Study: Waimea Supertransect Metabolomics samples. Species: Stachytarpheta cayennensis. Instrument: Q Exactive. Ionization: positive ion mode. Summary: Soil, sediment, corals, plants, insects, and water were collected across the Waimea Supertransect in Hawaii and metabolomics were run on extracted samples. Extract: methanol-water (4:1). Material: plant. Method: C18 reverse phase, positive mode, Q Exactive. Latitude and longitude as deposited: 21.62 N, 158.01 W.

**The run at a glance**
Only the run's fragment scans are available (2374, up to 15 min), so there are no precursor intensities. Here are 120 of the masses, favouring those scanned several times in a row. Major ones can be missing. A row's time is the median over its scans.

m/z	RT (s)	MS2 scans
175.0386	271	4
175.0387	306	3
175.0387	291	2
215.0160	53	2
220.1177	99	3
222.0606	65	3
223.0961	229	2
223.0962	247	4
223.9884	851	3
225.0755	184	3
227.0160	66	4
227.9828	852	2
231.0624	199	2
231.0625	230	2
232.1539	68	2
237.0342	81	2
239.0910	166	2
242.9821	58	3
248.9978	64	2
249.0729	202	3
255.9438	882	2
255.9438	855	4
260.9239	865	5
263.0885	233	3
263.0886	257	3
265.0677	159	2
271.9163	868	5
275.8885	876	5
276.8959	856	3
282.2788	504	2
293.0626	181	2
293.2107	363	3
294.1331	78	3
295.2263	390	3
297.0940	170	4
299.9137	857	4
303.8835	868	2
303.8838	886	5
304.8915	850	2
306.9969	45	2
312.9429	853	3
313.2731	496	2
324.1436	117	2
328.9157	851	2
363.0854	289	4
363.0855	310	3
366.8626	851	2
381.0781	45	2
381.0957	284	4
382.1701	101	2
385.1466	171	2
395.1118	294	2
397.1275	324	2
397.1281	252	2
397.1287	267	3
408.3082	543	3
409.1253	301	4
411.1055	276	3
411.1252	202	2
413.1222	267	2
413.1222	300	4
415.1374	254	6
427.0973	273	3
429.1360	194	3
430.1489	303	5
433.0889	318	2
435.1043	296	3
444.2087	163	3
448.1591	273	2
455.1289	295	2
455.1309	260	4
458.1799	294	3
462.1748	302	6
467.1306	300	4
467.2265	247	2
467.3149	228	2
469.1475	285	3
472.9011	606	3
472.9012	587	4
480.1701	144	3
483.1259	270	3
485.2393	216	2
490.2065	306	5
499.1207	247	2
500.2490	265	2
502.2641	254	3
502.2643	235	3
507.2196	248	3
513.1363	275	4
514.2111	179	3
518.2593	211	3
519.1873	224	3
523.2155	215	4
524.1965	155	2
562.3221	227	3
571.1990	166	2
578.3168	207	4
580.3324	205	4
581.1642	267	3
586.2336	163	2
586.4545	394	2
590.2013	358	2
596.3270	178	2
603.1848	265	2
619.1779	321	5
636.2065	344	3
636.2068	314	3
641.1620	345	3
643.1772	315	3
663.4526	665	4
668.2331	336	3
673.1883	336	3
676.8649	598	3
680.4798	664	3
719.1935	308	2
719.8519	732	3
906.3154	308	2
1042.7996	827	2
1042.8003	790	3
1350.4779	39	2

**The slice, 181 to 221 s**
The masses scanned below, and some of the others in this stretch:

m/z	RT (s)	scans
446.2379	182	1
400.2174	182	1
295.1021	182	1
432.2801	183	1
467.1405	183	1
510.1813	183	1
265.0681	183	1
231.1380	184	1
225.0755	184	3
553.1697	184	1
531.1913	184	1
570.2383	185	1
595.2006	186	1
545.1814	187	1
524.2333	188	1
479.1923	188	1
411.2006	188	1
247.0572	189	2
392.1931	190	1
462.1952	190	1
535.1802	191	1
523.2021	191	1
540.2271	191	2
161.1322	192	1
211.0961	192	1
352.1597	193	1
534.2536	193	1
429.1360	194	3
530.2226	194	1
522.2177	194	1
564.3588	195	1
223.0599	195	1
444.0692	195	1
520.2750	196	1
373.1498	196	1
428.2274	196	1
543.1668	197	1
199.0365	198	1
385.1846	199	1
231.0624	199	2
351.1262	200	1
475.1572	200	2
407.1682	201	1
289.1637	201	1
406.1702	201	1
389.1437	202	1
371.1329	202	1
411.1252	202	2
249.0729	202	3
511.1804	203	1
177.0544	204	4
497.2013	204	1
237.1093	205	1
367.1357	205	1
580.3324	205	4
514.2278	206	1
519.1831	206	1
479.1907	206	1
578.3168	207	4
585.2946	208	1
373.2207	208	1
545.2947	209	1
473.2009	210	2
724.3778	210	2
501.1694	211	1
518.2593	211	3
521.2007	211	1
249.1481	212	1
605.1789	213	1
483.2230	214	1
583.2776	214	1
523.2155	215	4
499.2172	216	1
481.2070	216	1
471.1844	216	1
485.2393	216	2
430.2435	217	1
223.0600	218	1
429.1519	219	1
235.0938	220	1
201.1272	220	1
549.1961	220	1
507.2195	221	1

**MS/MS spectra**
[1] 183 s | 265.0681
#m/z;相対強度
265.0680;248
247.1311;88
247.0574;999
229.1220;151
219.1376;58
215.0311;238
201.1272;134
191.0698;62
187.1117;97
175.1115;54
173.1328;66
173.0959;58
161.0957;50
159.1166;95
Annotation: C11H14NaO6+; most likely C11H14O6 as [M+Na]+. No structure assigned. A better scan would help confirm this. Confidence 0.91.
Peak assignments: 191.0698 C11H11O3+ | 247.0574 C11H12NaO5+ (H2O lost) | 265.0680 C11H14NaO6+ precursor
Possible structures for C11H14O6 [M+Na]+ (probability): COC(=O)C1=COC(O)C2C(C)=CC(O)C12O (8%) | COC(=O)C1=COC(O)C2C(CO)=CCC12O (in silico) (4%) | none of these (88%)

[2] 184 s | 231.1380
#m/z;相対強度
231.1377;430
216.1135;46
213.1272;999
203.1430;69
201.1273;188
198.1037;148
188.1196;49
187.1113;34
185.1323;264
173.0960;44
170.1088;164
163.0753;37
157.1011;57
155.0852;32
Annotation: Composition C15H19O2+; not identified further. May be an in-source fragment. Confidence 1.00.
Peak assignments: 157.1011 C12H13+ (C3H6O2 lost) | 170.1088 C13H14+• | 173.0960 C12H13O+ (C3H6O lost) | 185.1323 C14H17+ (CH2O2 lost) | 198.1037 C14H14O+• | 201.1273 C14H17O+ (CH2O lost) | 203.1430 C14H19O+ (CO lost) | 213.1272 C15H17O+ (H2O lost) | 231.1377 C15H19O2+ precursor

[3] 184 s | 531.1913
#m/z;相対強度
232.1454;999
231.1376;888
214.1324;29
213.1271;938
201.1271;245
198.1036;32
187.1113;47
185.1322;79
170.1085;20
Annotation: C20H35O16+ fits the precursor's mass; [M+H]+ of C20H34O16. Structure not assigned.
Peak assignments: 185.1322 C14H17+ | 187.1113 C13H15O+ | 201.1271 C14H17O+ | 213.1271 C15H17O+ | 231.1376 C15H19O2+ | 232.1454 C15H20O2+•

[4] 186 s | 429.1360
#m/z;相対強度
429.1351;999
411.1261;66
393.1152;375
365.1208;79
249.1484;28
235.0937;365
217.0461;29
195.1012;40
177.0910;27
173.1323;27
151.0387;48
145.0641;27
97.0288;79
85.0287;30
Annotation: C17H26NaO11+; most likely C17H26O11 as [M+Na]+. No structure assigned. A better scan would help confirm this. Confidence 0.87.
Peak assignments: 85.0287 C4H5O2+ | 97.0288 C5H5O2+ | 145.0641 C10H9O+ | 151.0387 C8H7O3+ | 173.1323 C13H17+ | 177.0910 C11H13O2+ | 195.1012 C11H15O3+ | 235.0937 C11H16NaO4+ | 249.1484 C15H21O3+ | 365.1208 C16H22NaO8+ (CH2O2 + H2O lost) | 411.1261 C17H24NaO10+ (H2O lost) | 429.1351 C17H26NaO11+ precursor

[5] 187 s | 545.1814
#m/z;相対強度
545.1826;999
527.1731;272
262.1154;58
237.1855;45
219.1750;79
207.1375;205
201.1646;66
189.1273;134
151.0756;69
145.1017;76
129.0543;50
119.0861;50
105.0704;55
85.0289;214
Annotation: Mass differences fit H2O to 527.1731. By mass alone: 151.0756 C9H11O2+, 145.1017 C11H13+, 129.0543 C6H9O3+, 119.0861 C9H11+, 105.0704 C8H9+, 85.0289 C4H5O2+. Candidate ion formulas, none certain: C32H25N4O5+, score 0.11.

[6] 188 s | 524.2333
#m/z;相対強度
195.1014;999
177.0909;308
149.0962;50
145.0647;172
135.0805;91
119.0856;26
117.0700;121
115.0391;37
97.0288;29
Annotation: C22H38NO13+; most likely C22H34O13 as [M+NH4]+. No structure assigned. Confidence 0.99.
Peak assignments: 117.0700 C9H9+ | 135.0805 C9H11O+ | 145.0647 C10H9O+ | 149.0962 C10H13O+ | 177.0909 C11H13O2+ | 195.1014 C11H15O3+

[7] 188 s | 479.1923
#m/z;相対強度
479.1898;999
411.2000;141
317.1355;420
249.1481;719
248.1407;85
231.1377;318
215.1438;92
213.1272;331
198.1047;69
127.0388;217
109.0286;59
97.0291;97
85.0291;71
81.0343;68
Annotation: Tentative composition C24H31O10+. Confidence 0.75.
Peak assignments: 81.0343 C5H5O+ | 85.0291 C4H5O2+ | 97.0291 C5H5O2+ | 109.0286 C6H5O2+ | 127.0388 C6H7O3+ | 213.1272 C15H17O+ | 215.1438 C15H19O+ | 231.1377 C15H19O2+ | 248.1407 C15H20O3+• | 249.1481 C15H21O3+ | 479.1898 C24H31O10+ precursor

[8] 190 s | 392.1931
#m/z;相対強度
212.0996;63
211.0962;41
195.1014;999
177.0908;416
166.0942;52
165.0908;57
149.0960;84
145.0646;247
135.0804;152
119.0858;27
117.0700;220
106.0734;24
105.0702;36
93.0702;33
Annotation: By mass alone: 149.0960 C10H13O+, 145.0646 C10H9O+, 135.0804 C9H11O+, 117.0700 C9H9+.

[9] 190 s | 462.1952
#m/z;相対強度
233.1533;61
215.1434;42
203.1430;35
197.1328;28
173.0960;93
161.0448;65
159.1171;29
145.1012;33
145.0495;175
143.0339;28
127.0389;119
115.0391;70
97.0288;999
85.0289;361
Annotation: C20H32NO11+; most likely C20H28O11 as [M+NH4]+. No structure assigned. Confidence 0.94. Class: Organooxygen compounds.
Peak assignments: 85.0289 C4H5O2+ | 97.0288 C5H5O2+ | 115.0391 C5H7O3+ | 127.0389 C6H7O3+ | 145.0495 C6H9O4+ | 161.0448 C6H9O5+ | 173.0960 C12H13O+ | 215.1434 C15H19O+ | 233.1533 C15H21O2+

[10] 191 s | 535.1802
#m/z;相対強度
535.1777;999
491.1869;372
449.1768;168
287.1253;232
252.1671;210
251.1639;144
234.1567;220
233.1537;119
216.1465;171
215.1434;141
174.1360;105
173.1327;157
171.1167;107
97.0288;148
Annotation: By mass alone: 173.1327 C13H17+, 171.1167 C13H15+, 97.0288 C5H5O2+.

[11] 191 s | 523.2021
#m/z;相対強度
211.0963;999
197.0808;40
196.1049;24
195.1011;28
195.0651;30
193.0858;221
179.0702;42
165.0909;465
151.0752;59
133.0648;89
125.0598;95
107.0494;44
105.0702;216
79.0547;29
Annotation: Composition C22H35O14+; not identified further. Confidence 0.97.
Peak assignments: 105.0702 C8H9+ | 107.0494 C7H7O+ | 125.0598 C7H9O2+ | 133.0648 C9H9O+ | 151.0752 C9H11O2+ | 165.0909 C10H13O2+ | 179.0702 C10H11O3+ | 193.0858 C11H13O3+ | 211.0963 C11H15O4+

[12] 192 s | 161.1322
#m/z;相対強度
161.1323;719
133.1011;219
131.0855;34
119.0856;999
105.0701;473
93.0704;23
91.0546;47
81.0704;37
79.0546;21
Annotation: Composition C12H17+; not identified further. Confidence 1.00.
Peak assignments: 91.0546 C7H7+ (C5H10 lost) | 105.0701 C8H9+ (C4H8 lost) | 119.0856 C9H11+ (C3H6 lost) | 133.1011 C10H13+ (C2H4 lost) | 161.1323 C12H17+ precursor

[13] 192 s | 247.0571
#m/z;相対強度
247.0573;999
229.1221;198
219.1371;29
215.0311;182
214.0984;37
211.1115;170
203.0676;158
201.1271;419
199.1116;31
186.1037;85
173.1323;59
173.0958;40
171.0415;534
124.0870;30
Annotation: C11H12NaO5+; most likely C11H12O5 as [M+Na]+. No structure assigned.

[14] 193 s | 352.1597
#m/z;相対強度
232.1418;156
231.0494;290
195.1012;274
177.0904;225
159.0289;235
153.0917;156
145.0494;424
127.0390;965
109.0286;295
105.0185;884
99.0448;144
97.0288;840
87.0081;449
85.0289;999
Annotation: C14H26NO9+; most likely C14H22O9 as [M+NH4]+. No structure assigned. Confidence 0.93.
Peak assignments: 85.0289 C4H5O2+ | 87.0081 C3H3O3+ | 97.0288 C5H5O2+ | 99.0448 C5H7O2+ | 105.0185 C3H5O4+ | 109.0286 C6H5O2+ | 127.0390 C6H7O3+ | 145.0494 C6H9O4+ | 153.0917 C9H13O2+ | 159.0289 C6H7O5+ | 177.0904 C11H13O2+ | 195.1012 C11H15O3+
Possible structures for C14H22O9 [M+NH4]+ (probability): CC(C)=CCOC1OC(COC(=O)CC(=O)O)C(O)C(O)C1O (in silico) (10%) | C=CC(C)(C)OC1OC(COC(=O)CC(=O)O)C(O)C(O)C1O (in silico) (4%) | none of these (86%)

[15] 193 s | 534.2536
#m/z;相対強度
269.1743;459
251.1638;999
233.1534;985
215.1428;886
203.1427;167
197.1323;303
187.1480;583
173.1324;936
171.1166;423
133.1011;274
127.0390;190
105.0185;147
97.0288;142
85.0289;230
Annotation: C24H40NO12+; most likely C24H36O12 as [M+NH4]+. No structure assigned. Confidence 0.99.
Peak assignments: 85.0289 C4H5O2+ | 97.0288 C5H5O2+ | 105.0185 C3H5O4+ | 127.0390 C6H7O3+ | 133.1011 C10H13+ | 171.1166 C13H15+ | 173.1324 C13H17+ | 187.1480 C14H19+ | 197.1323 C15H17+ | 203.1427 C14H19O+ | 215.1428 C15H19O+ | 233.1534 C15H21O2+ | 251.1638 C15H23O3+ | 269.1743 C15H25O4+

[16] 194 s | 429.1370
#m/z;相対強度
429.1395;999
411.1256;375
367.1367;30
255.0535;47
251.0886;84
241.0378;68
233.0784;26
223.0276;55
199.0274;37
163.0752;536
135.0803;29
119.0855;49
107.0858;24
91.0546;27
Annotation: C17H26NaO11+; most likely C17H26O11 as [M+Na]+. No structure assigned. A better scan would help confirm this. Confidence 0.85.
Peak assignments: 91.0546 C7H7+ | 107.0858 C8H11+ | 119.0855 C9H11+ | 135.0803 C9H11O+ | 163.0752 C10H11O2+ | 233.0784 C11H14NaO4+ | 251.0886 C11H16NaO5+ | 367.1367 C16H24NaO8+ (CH2O3 lost) | 411.1256 C17H24NaO10+ (H2O lost) | 429.1395 C17H26NaO11+ precursor

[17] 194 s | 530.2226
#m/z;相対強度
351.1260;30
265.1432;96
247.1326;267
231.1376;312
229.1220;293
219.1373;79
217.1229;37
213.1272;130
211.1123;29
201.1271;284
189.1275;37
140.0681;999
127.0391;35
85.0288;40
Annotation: Tentative composition C24H36NO12+. Another ion of the same compound would help confirm this. Confidence 0.58.
Peak assignments: 85.0288 C4H5O2+ | 201.1271 C14H17O+ | 213.1272 C15H17O+ | 219.1373 C14H19O2+ | 229.1220 C15H17O2+ | 231.1376 C15H19O2+ | 247.1326 C15H19O3+ | 265.1432 C15H21O4+

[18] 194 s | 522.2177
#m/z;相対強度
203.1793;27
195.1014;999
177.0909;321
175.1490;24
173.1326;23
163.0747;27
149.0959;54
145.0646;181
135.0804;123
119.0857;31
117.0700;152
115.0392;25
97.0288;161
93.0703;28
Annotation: C22H36NO13+; most likely C22H32O13 as [M+NH4]+. No structure assigned. Confidence 0.98. Class: Prenol lipids.
Peak assignments: 97.0288 C5H5O2+ | 117.0700 C9H9+ | 135.0804 C9H11O+ | 145.0646 C10H9O+ | 149.0959 C10H13O+ | 177.0909 C11H13O2+ | 195.1014 C11H15O3+

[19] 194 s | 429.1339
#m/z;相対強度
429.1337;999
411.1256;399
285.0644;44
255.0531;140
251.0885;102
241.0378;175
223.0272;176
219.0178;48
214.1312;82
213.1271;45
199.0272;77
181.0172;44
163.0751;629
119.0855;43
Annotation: By mass alone: 119.0855 C9H11+.

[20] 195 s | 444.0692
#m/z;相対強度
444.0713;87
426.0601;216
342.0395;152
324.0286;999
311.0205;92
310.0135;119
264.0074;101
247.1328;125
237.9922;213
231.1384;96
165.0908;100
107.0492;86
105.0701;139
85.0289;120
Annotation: Probably not a sample metabolite as such: calcium adduct ion, CaC14H25O11Cl+. Confidence 0.53.

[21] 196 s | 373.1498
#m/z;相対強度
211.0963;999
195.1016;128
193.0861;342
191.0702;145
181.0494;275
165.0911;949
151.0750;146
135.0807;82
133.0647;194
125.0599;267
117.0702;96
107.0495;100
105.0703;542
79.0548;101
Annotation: Tentative composition C17H25O9+. Another ion of the same compound would help confirm this. Confidence 0.77.
Peak assignments: 79.0548 C6H7+ | 105.0703 C8H9+ | 107.0495 C7H7O+ | 117.0702 C9H9+ | 125.0599 C7H9O2+ | 133.0647 C9H9O+ | 135.0807 C9H11O+ | 151.0750 C9H11O2+ | 165.0911 C10H13O2+ | 181.0494 C9H9O4+ | 191.0702 C11H11O3+ | 193.0861 C11H13O3+ | 195.1016 C11H15O3+ | 211.0963 C11H15O4+

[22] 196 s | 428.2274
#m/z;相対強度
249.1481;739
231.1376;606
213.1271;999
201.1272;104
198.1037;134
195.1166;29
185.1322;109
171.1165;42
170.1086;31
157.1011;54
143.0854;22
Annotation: Tentatively Pteroside D, Cc1cc2c(c(C)c1CCOC1OC(CO)C(O)C(O)C1O)C(=O)C(C)(C)C2O or a related isomer (C21H30O8, [M+NH4]+). Confidence 0.50.
Peak assignments: 157.1011 C12H13+ | 171.1165 C13H15+ | 185.1322 C14H17+ | 198.1037 C14H14O+• | 201.1272 C14H17O+ | 213.1271 C15H17O+ | 231.1376 C15H19O2+ | 249.1481 C15H21O3+
Possible structures for C21H30O8 [M+NH4]+ (probability): Pteroside D, Cc1cc2c(c(C)c1CCOC1OC(CO)C(O)C(O)C1O)C(=O)C(C)(C)C2O (31%) | Pteroside A, Cc1cc2c(c(C)c1CCOC1OC(CO)C(O)C(O)C1O)C(=O)C(C)(CO)C2 (24%) | Cc1cc2c(c(CO)c1CCOC1OC(CO)C(O)C(O)C1O)C(=O)C(C)C2C (4%) | none of these (41%)

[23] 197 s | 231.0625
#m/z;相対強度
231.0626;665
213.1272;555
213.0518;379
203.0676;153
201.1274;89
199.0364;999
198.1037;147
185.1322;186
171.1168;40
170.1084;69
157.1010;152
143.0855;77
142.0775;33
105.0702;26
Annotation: C11H12NaO4+; most likely C11H12O4 as [M+Na]+. No structure assigned. Confidence 0.84.
Peak assignments: 199.0364 C10H8NaO3+ (CH4O lost) | 203.0676 C10H12NaO3+ (CO lost) | 213.0518 C11H10NaO3+ (H2O lost) | 231.0626 C11H12NaO4+ precursor

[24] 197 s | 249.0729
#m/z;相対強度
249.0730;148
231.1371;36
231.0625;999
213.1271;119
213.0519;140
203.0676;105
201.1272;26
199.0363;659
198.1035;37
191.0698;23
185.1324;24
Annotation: Tentatively Genipin, COC(=O)C1=COC(O)C2C(CO)=CCC12 (C11H14O5, [M+Na]+). Confidence 0.58. Class: Prenol lipids.
Peak assignments: 203.0676 C10H12NaO3+ (CH2O2 lost) | 231.0625 C11H12NaO4+ (H2O lost) | 249.0730 C11H14NaO5+ precursor
Possible structures for C11H14O5 [M+Na]+ (probability): Genipin, COC(=O)C1=COC(O)C2C(CO)=CCC12 (58%) | COC(=O)C1=C2CCC(C)=C2C(O)OC1O (7%) | none of these (35%)

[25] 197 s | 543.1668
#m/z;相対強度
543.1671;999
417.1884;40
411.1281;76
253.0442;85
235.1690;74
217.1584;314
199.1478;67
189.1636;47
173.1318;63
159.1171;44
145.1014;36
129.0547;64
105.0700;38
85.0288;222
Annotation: C22H32NaO14+; most likely C22H32O14 as [M+Na]+. No structure assigned. Another ion of the same compound would help confirm this. Confidence 0.89.
Peak assignments: 85.0288 C4H5O2+ | 105.0700 C8H9+ | 129.0547 C6H9O3+ | 145.1014 C11H13+ | 159.1171 C12H15+ | 173.1318 C13H17+ | 189.1636 C14H21+ | 199.1478 C15H19+ | 217.1584 C15H21O+ | 235.1690 C15H23O2+ | 411.1281 C19H23O10+ | 543.1671 C22H32NaO14+ precursor

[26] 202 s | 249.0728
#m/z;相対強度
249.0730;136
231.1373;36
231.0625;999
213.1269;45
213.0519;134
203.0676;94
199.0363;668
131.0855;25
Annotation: Tentatively Genipin, COC(=O)C1=COC(O)C2C(CO)=CCC12 (C11H14O5, [M+Na]+). Confidence 0.58. Class: Prenol lipids.
Peak assignments: 203.0676 C10H12NaO3+ (CH2O2 lost) | 231.0625 C11H12NaO4+ (H2O lost) | 249.0730 C11H14NaO5+ precursor
Possible structures for C11H14O5 [M+Na]+ (probability): Genipin, COC(=O)C1=COC(O)C2C(CO)=CCC12 (58%) | COC(=O)C1=C2CCC(C)=C2C(O)OC1O (7%) | none of these (35%)

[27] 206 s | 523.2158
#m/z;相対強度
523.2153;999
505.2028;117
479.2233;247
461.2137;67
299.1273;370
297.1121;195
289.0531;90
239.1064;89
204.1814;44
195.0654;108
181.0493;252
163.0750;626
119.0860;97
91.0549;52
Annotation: C24H36NaO11+; most likely C24H36O11 as [M+Na]+. No structure assigned. Confidence 0.76.
Peak assignments: 91.0549 C7H7+ | 119.0860 C9H11+ | 163.0750 C10H11O2+ | 181.0493 C9H9O4+ | 195.0654 C10H11O4+ | 239.1064 C16H15O2+ | 289.0531 C9H14NaO9+ | 461.2137 C23H34NaO8+ (CH2O3 lost) | 523.2153 C24H36NaO11+ precursor

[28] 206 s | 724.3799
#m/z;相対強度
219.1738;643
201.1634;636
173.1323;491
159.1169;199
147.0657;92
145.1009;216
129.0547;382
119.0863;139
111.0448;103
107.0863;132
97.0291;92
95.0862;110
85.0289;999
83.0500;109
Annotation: By mass alone: 173.1323 C13H17+, 159.1169 C12H15+, 147.0657 C6H11O4+, 145.1009 C11H13+, 129.0547 C6H9O3+, 85.0289 C4H5O2+.

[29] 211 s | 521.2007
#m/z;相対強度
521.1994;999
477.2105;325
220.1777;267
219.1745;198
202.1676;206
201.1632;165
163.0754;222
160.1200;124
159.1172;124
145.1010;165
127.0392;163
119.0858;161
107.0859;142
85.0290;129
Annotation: Tentative composition C24H34NaO11+. A better scan would help confirm this. Confidence 0.60.
Peak assignments: 85.0290 C4H5O2+ | 107.0859 C8H11+ | 119.0858 C9H11+ | 127.0392 C6H7O3+ | 145.1010 C11H13+ | 159.1172 C12H15+ | 163.0754 C10H11O2+ | 201.1632 C15H21+ | 219.1745 C15H23O+ | 477.2105 C23H34NaO9+ (CO2 lost) | 521.1994 C24H34NaO11+ precursor

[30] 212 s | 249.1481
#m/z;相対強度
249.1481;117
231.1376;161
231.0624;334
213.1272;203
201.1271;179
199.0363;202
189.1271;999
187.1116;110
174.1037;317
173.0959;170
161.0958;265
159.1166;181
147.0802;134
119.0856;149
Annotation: Composition C15H21O3+; not identified further. Confidence 1.00.
Peak assignments: 119.0856 C9H11+ | 147.0802 C10H11O+ | 159.1166 C12H15+ (C3H6O3 lost) | 161.0958 C11H13O+ (C4H8O2 lost) | 173.0959 C12H13O+ (C3H8O2 lost) | 174.1037 C12H14O+• | 187.1116 C13H15O+ (C2H6O2 lost) | 189.1271 C13H17O+ (C2H4O2 lost) | 201.1271 C14H17O+ (CH4O2 lost) | 213.1272 C15H17O+ (2 H2O lost) | 231.1376 C15H19O2+ (H2O lost) | 249.1481 C15H21O3+ precursor

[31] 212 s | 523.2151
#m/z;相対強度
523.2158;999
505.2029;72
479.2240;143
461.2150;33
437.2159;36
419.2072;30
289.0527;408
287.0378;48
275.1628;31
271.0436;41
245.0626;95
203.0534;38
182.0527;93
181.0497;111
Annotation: C24H36NaO11+; most likely C24H36O11 as [M+Na]+. No structure assigned. Confidence 0.85.
Peak assignments: 181.0497 C9H9O4+ | 203.0534 C6H12NaO6+ | 245.0626 C8H14NaO7+ | 271.0436 C9H12NaO8+ | 275.1628 C15H24NaO3+ | 287.0378 C9H12NaO9+ | 289.0527 C9H14NaO9+ | 419.2072 C23H31O7+ | 437.2159 C21H34NaO8+ (C3H2O3 lost) | 461.2150 C23H34NaO8+ (CH2O3 lost) | 523.2158 C24H36NaO11+ precursor

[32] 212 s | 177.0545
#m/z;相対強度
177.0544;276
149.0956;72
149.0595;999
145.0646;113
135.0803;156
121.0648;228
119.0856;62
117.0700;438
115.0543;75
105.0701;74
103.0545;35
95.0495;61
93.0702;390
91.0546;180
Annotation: Composition C10H9O3+; not identified further. Confidence 1.00. Class: Benzofurans.
Peak assignments: 91.0546 C7H7+ (C3H2O3 lost) | 93.0702 C7H9+ (C3O3 lost) | 95.0495 C6H7O+ (C4H2O2 lost) | 105.0701 C8H9+ (C2O3 lost) | 115.0543 C9H7+ (CH2O3 lost) | 121.0648 C8H9O+ (C2O2 lost) | 149.0595 C9H9O2+ (CO lost) | 177.0544 C10H9O3+ precursor

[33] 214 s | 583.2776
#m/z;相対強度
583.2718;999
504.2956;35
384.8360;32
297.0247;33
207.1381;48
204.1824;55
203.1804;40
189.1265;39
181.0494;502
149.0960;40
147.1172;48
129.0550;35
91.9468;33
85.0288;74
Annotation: By mass alone: 149.0960 C10H13O+, 147.1172 C11H15+, 129.0550 C6H9O3+, 85.0288 C4H5O2+.

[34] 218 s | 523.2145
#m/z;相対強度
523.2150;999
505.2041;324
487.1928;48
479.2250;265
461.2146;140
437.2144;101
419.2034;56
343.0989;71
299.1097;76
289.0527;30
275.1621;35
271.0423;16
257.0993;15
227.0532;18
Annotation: Tentative composition C24H36NaO11+. Confidence 0.70.
Peak assignments: 227.0532 C8H12NaO6+ | 257.0993 C10H18NaO6+ | 271.0423 C9H12NaO8+ | 275.1621 C15H24NaO3+ | 289.0527 C9H14NaO9+ | 299.1097 C12H20NaO7+ | 419.2034 C21H32NaO7+ | 437.2144 C21H34NaO8+ (C3H2O3 lost) | 461.2146 C23H34NaO8+ (CH2O3 lost) | 479.2250 C23H36NaO9+ (CO2 lost) | 505.2041 C24H34NaO10+ (H2O lost) | 523.2150 C24H36NaO11+ precursor

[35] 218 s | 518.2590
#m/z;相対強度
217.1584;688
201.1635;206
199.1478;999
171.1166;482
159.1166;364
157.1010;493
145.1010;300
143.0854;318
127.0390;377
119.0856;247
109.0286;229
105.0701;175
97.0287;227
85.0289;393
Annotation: This mass peaks at the same time as that of scan 27, and the two masses fit one molecule, C24H36O11, as [M+Na]+ there and [M+NH4]+ here. The ion is then C24H40NO11+.
Peak assignments: 85.0289 C4H5O2+ | 97.0287 C5H5O2+ | 105.0701 C8H9+ | 109.0286 C6H5O2+ | 119.0856 C9H11+ | 127.0390 C6H7O3+ | 143.0854 C11H11+ | 145.1010 C11H13+ | 157.1010 C12H13+ | 159.1166 C12H15+ | 171.1166 C13H15+ | 199.1478 C15H19+ | 201.1635 C15H21+ | 217.1584 C15H21O+

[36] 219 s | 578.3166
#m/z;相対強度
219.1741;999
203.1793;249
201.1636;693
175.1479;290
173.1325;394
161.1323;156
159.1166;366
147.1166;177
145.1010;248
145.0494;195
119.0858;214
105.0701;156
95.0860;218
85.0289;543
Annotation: C27H48NO12+; most likely C27H44O12 as [M+NH4]+. No structure assigned. Confidence 0.98.
Peak assignments: 85.0289 C4H5O2+ | 95.0860 C7H11+ | 105.0701 C8H9+ | 119.0858 C9H11+ | 145.0494 C6H9O4+ | 145.1010 C11H13+ | 147.1166 C11H15+ | 159.1166 C12H15+ | 161.1323 C12H17+ | 173.1325 C13H17+ | 175.1479 C13H19+ | 201.1636 C15H21+ | 203.1793 C15H23+ | 219.1741 C15H23O+

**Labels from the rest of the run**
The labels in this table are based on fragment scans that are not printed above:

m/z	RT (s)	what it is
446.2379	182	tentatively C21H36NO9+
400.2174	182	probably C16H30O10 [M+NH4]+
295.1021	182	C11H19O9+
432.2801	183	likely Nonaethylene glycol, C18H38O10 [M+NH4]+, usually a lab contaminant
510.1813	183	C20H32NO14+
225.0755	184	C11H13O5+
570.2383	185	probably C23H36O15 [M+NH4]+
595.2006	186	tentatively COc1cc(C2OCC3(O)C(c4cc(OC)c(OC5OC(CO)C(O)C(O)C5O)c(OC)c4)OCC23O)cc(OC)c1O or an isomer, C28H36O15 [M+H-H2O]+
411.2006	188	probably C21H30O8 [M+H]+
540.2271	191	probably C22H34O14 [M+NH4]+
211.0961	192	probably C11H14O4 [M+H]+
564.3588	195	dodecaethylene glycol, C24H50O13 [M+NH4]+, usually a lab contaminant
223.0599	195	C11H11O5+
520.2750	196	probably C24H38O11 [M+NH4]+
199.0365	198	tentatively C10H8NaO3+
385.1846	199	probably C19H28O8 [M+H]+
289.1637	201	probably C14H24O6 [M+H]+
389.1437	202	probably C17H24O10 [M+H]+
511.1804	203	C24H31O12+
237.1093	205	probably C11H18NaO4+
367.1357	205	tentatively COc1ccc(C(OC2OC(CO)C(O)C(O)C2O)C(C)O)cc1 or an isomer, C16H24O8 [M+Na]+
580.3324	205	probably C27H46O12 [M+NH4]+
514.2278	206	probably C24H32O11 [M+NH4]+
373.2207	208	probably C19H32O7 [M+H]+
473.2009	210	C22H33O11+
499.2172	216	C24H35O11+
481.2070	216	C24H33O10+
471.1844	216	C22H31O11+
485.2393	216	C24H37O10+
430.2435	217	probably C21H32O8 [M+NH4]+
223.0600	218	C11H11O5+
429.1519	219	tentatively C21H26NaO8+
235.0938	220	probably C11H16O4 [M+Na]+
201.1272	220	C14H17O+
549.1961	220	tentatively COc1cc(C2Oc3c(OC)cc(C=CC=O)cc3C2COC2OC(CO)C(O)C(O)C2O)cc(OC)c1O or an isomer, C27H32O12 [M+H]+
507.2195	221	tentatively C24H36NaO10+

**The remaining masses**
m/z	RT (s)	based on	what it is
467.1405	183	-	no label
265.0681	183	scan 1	probably C11H14O6 [M+Na]+
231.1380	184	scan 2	C15H19O2+
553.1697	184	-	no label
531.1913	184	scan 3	probably C20H34O16 [M+H]+
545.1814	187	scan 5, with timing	probably [M+Na]+ of the molecule that gives 540.2271 (C22H34O14)
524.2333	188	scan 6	probably C22H34O13 [M+NH4]+
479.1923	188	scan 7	tentatively C24H31O10+
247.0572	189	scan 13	probably C11H12O5 [M+Na]+
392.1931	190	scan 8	no label
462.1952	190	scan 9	probably C20H28O11 [M+NH4]+
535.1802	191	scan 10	no label
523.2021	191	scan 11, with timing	probably [M+H]+ of the molecule that gives 540.2271 (C22H34O14)
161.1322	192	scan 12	C12H17+
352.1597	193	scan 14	probably C14H22O9 [M+NH4]+
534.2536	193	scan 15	probably C24H36O12 [M+NH4]+
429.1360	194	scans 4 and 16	probably C17H26O11 [M+Na]+
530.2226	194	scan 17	tentatively C24H36NO12+
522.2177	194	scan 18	probably C22H32O13 [M+NH4]+
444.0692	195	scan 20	probably a calcium adduct ion
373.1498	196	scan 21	tentatively C17H25O9+
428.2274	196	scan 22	tentatively Pteroside D or an isomer, C21H30O8 [M+NH4]+
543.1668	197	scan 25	probably C22H32O14 [M+Na]+
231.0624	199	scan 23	probably C11H12O4 [M+Na]+
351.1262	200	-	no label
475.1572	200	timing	probably [2M+Na]+ of the molecule that gives 249.0729 (tentatively Genipin)
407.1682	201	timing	probably [M+Na]+ of the molecule that gives 385.1846 (C19H28O8)
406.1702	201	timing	probably [M+NH4]+ of the molecule that gives 389.1437 (C17H24O10)
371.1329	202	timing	probably [M+H-H2O]+ of the molecule that gives 389.1437 (C17H24O10)
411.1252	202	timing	probably [M+Na]+ of the molecule that gives 389.1437 (C17H24O10)
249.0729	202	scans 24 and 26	tentatively Genipin, C11H14O5 [M+Na]+
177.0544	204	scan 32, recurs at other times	C10H9O3+ (perhaps background, or a peak's tail)
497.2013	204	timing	probably [M+H]+ of the molecule that gives 514.2278 (C24H32O11)
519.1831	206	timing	probably [M+Na]+ of the molecule that gives 514.2278 (C24H32O11)
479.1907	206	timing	probably [M+H-H2O]+ of the molecule that gives 514.2278 (C24H32O11)
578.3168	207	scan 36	probably C27H44O12 [M+NH4]+
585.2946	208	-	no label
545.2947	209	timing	probably [M+H-H2O]+ of the molecule that gives 580.3324 (C27H46O12)
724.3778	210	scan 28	no label
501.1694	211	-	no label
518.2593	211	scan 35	probably C24H36O11 [M+NH4]+
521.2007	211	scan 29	tentatively C24H34NaO11+
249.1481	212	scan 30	C15H21O3+
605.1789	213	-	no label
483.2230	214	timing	probably [M+H-H2O]+ of the molecule that gives 518.2593 (C24H36O11)
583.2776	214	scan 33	no label
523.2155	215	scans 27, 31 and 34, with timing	probably [M+Na]+ of the molecule that gives 518.2593 (C24H36O11)

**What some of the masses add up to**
- At 191 s, 3 masses probably come from one molecule, C22H34O14: 540.2271 [M+NH4]+, 523.2021 [M+H]+ and 545.1814 [M+Na]+.
- At 199 s, 2 masses probably come from one molecule, C19H28O8: 385.1846 [M+H]+ and 407.1682 [M+Na]+.
- At 202 s, 4 masses probably come from one molecule, C17H24O10: 389.1437 [M+H]+, 411.1252 [M+Na]+, 406.1702 [M+NH4]+ and 371.1329 [M+H-H2O]+.
- At 202 s, 2 masses probably come from one molecule, tentatively Genipin (C11H14O5): 249.0729 [M+Na]+ and 475.1572 [2M+Na]+.
- At 205 s, 2 masses probably come from one molecule, C27H46O12: 580.3324 [M+NH4]+ and 545.2947 [M+H-H2O]+.
- At 206 s, 4 masses probably come from one molecule, C24H32O11: 514.2278 [M+NH4]+, 497.2013 [M+H]+, 519.1831 [M+Na]+ and 479.1907 [M+H-H2O]+.
- At 211 s, 3 masses probably come from one molecule, C24H36O11: 518.2593 [M+NH4]+, 523.2155 [M+Na]+ and 483.2230 [M+H-H2O]+.